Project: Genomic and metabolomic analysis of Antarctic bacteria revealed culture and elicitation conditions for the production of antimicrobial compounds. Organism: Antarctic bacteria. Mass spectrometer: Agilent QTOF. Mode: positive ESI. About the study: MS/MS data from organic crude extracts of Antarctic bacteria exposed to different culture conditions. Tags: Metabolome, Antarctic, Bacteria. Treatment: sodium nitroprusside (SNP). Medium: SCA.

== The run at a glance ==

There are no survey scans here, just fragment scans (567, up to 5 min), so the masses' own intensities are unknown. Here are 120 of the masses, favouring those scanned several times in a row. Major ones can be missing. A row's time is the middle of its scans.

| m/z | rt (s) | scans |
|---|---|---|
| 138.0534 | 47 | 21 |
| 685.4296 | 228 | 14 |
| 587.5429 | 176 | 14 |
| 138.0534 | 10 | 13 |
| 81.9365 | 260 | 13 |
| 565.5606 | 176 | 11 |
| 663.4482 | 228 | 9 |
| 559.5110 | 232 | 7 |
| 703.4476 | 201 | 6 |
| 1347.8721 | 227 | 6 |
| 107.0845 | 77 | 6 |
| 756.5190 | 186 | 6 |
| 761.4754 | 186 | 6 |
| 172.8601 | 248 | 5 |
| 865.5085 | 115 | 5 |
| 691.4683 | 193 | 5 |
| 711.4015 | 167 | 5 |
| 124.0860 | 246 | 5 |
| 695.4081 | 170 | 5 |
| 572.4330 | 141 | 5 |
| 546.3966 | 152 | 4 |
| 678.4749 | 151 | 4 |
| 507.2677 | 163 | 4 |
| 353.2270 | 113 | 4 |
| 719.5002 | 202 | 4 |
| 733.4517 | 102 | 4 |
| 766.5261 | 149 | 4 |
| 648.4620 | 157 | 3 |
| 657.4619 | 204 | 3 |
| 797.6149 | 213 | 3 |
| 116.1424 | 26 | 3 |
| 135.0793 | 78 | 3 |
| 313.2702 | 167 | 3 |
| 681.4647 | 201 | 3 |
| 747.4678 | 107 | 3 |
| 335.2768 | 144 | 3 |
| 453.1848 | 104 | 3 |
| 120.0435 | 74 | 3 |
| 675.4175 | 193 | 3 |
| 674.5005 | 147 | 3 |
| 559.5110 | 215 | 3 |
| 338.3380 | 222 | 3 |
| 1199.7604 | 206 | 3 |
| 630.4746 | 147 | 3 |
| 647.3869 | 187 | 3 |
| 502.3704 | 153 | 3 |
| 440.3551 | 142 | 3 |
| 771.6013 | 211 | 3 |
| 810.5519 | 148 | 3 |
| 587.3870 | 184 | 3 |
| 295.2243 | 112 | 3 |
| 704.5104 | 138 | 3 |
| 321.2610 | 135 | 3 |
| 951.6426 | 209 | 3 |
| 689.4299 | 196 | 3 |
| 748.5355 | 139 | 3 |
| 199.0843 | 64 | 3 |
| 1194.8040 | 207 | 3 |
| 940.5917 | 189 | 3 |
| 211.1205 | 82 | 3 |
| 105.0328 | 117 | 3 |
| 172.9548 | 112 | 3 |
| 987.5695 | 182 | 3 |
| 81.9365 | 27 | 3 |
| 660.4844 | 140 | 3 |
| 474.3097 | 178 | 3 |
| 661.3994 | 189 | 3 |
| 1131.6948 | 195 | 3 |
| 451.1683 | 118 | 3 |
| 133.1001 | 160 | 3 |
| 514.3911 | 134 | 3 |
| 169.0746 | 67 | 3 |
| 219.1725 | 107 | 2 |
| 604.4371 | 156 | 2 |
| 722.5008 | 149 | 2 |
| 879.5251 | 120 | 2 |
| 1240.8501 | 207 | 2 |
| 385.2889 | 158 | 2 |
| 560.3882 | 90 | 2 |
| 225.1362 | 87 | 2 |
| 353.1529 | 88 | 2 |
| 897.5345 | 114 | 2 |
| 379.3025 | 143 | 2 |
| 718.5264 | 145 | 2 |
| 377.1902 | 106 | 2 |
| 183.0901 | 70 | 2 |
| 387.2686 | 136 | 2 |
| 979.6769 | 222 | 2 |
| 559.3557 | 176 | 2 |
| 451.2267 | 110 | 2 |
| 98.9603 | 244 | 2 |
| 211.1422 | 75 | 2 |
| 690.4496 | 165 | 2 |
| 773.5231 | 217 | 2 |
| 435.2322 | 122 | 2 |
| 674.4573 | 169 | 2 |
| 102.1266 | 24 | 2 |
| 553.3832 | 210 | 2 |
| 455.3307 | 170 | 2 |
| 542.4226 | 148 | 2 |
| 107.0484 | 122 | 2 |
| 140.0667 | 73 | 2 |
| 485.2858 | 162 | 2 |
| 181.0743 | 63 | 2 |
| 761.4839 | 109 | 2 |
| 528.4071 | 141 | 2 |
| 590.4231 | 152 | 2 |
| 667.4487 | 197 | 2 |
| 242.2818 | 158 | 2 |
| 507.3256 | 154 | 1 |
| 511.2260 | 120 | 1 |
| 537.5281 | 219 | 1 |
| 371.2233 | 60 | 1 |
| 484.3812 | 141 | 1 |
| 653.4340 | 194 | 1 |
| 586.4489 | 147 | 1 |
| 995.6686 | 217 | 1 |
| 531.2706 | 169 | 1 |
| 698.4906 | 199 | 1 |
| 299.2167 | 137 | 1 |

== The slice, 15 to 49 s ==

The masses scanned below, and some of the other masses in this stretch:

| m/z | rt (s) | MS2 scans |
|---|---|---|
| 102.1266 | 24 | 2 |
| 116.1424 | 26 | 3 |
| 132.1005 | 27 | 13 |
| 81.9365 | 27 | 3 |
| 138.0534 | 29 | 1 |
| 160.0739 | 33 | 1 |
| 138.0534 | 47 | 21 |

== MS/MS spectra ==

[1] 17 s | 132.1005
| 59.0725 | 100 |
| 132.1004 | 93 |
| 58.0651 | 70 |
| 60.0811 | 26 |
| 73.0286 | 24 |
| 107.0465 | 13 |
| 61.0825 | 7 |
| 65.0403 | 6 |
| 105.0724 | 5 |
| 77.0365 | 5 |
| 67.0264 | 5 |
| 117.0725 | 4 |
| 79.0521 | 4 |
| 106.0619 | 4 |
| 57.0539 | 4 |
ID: C6H14NO2+; most likely C6H13NO2 as [M+H]+. No structure assigned. Estimated probability 0.89.
Chance of each structure for C6H13NO2 [M+H]+: Beta-alanine betaine, C[N+](C)(C)CCC(=O)[O-]: 0.55 | something else: 0.45
Peak assignments: 58.0651 C3H8N+ loss of C3H6O2 | 60.0811 C3H10N+ loss of C3H4O2 | 73.0286 C3H5O2+ loss of C3H9N | 132.1004 precursor

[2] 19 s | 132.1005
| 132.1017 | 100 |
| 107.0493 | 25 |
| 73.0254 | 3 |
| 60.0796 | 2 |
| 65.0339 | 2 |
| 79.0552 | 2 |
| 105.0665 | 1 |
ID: The ion is C6H14NO2+. This scan alone may not settle the call.

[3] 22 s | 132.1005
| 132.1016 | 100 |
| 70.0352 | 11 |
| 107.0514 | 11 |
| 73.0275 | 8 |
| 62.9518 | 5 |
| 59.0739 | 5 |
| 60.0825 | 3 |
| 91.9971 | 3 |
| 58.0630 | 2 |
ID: The ion is C6H14NO2+. This scan alone may not settle the call.

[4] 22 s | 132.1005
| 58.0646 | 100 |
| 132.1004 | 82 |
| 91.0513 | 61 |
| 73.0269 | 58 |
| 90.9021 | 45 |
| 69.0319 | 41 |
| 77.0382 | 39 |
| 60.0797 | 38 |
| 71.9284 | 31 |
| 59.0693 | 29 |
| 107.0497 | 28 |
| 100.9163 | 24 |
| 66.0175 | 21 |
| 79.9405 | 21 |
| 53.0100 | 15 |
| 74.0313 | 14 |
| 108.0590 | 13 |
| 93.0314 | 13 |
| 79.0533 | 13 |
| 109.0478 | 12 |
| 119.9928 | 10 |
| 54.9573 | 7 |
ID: Best ion formula, uncertain: C6H14NO2+. Some main peaks are unassigned, so the spectrum may be mixed.

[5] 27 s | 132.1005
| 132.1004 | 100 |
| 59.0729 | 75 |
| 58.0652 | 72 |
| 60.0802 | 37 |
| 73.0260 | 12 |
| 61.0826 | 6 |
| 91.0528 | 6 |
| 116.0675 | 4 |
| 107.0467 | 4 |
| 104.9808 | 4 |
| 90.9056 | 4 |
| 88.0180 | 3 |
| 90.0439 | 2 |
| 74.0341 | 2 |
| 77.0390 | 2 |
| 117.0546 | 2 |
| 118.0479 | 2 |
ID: The ion is C6H14NO2+. This scan alone may not settle the call. Estimated probability 0.97.
Chance of each structure: (2-hydroxy-3-oxopropyl)-trimethylazanium, C[N+](C)(C)CC(O)C=O as [M]+: 0.16 | Beta-alanine betaine, C[N+](C)(C)CCC(=O)[O-] as [M+H]+: 0.07 | something else: 0.77
Peak assignments: 58.0652 C3H8N+ loss of C3H6O2 | 60.0802 C3H10N+ loss of C3H4O2 | 132.1004 precursor

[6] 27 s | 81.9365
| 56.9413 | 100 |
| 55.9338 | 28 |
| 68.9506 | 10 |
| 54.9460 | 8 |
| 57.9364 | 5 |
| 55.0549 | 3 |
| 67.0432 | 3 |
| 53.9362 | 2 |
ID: Reads as inorganic or metal-containing ion. Estimated probability 0.80.

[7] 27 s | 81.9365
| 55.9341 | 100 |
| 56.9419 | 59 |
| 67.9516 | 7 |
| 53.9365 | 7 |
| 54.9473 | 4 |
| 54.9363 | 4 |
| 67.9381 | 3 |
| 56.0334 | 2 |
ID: Reads as inorganic or metal-containing ion. Estimated probability 0.80.

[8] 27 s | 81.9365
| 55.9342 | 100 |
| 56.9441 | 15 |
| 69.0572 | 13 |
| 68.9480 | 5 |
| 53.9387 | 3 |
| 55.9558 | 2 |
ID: Reads as inorganic or metal-containing ion. Estimated probability 0.80.

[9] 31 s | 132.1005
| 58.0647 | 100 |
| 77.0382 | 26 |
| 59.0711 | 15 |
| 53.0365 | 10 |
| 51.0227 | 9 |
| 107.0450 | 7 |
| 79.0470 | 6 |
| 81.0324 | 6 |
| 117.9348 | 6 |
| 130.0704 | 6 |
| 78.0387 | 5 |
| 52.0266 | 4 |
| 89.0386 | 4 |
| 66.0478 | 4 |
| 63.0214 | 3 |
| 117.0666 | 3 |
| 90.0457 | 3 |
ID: The ion is C6H14NO2+. This scan alone may not settle the call. Estimated probability 0.98.
Peak assignments: 51.0227 C4H3+ | 58.0647 C3H8N+ loss of C3H6O2

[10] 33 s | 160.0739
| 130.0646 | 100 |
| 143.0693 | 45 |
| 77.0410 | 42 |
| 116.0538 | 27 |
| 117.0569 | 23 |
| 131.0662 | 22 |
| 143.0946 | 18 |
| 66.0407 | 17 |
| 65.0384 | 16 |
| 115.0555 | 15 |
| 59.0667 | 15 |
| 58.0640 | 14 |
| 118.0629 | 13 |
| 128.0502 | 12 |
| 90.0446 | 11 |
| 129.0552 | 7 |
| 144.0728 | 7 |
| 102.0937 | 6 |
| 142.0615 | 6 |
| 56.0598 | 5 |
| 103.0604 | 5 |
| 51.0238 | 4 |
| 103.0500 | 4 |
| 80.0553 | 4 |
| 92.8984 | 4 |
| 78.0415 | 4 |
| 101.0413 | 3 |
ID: The ion is C10H10NO+. This scan alone may not settle the call. Some main peaks are unassigned, so the spectrum may be mixed.

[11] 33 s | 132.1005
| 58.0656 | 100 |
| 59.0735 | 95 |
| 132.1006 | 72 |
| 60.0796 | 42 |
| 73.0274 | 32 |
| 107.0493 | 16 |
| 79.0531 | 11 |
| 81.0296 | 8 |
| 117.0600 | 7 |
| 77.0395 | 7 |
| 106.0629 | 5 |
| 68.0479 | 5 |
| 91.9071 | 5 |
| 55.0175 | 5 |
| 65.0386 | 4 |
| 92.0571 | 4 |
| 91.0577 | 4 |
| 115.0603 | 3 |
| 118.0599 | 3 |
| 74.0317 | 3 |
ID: C6H14NO2+; most likely C6H13NO2 as [M+H]+. No structure assigned. Estimated probability 0.89.
Chance of each structure for C6H13NO2 [M+H]+: Beta-alanine betaine, C[N+](C)(C)CCC(=O)[O-]: 0.55 | something else: 0.45
Peak assignments: 55.0175 C3H3O+ | 58.0656 C3H8N+ loss of C3H6O2 | 65.0386 C5H5+ | 68.0479 C4H6N+ | 73.0274 C3H5O2+ loss of C3H9N | 79.0531 C6H7+ loss of 2 H2O + NH3 | 132.1006 precursor

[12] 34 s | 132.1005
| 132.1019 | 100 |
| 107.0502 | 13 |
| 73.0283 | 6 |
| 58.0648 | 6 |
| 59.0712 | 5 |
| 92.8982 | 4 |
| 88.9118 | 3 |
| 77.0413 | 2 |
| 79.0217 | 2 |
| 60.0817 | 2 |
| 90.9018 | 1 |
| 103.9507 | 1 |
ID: The ion is C6H14NO2+. This scan alone may not settle the call.

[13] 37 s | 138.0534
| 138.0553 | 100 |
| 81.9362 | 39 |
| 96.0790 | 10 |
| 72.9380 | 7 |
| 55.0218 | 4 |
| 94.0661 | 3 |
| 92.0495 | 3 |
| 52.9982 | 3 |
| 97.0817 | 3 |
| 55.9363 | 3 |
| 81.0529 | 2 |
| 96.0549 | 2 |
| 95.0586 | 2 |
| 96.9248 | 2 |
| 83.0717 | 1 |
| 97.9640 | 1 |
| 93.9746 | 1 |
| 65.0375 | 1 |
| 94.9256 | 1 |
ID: Best ion formula, uncertain: C7H8NO2+.

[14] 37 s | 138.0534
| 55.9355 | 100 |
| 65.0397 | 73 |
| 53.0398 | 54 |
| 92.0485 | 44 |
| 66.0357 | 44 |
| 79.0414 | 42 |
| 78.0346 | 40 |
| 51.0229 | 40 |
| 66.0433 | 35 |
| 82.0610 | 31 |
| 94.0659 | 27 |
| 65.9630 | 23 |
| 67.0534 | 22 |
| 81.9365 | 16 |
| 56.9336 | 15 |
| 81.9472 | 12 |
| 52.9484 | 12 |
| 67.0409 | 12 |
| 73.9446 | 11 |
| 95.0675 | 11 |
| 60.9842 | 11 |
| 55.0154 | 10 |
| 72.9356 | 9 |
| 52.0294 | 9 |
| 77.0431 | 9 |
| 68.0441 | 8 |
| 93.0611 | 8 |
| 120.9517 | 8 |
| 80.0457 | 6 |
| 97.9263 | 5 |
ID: The ion is C7H8NO2+. Estimated probability 1.00. Likely class: Pyridines and derivatives.
Peak assignments: 51.0229 C4H3+ loss of C3H5NO2 | 53.0398 C4H5+ loss of C3H3NO2 | 65.0397 C5H5+ loss of C2H3NO2 | 67.0534 C5H7+ loss of C2HNO2 | 78.0346 C5H4N+ loss of C2H4O2 | 92.0485 C6H6N+ loss of CH2O2 | 94.0659 C6H8N+ loss of CO2

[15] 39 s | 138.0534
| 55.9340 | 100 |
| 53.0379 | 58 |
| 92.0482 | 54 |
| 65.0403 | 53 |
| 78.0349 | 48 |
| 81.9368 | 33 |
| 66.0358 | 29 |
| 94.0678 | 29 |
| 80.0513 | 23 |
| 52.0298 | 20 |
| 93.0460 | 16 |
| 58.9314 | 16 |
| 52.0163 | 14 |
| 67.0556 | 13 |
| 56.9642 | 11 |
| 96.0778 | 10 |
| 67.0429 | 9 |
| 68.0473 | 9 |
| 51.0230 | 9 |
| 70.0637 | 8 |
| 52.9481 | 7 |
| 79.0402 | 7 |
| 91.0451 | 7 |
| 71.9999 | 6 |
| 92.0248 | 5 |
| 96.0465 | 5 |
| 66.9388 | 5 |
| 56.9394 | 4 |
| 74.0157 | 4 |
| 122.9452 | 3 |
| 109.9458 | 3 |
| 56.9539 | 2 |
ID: The ion is C7H8NO2+. This scan alone may not settle the call. Some main peaks are unassigned, so the spectrum may be mixed.

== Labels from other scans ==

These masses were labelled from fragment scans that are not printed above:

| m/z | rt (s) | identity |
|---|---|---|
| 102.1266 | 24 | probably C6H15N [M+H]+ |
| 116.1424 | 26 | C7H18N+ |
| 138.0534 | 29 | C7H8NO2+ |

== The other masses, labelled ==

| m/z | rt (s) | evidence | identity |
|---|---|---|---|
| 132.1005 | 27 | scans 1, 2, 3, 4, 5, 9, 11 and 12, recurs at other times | probably C6H13NO2 [M+H]+ (perhaps background, or a peak's tail) |
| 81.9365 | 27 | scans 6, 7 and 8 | probably an inorganic or metal-containing ion |
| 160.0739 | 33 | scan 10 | probably C10H10NO+ (the spectrum may be mixed) |
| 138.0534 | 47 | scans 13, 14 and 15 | tentatively C7H8NO2+ |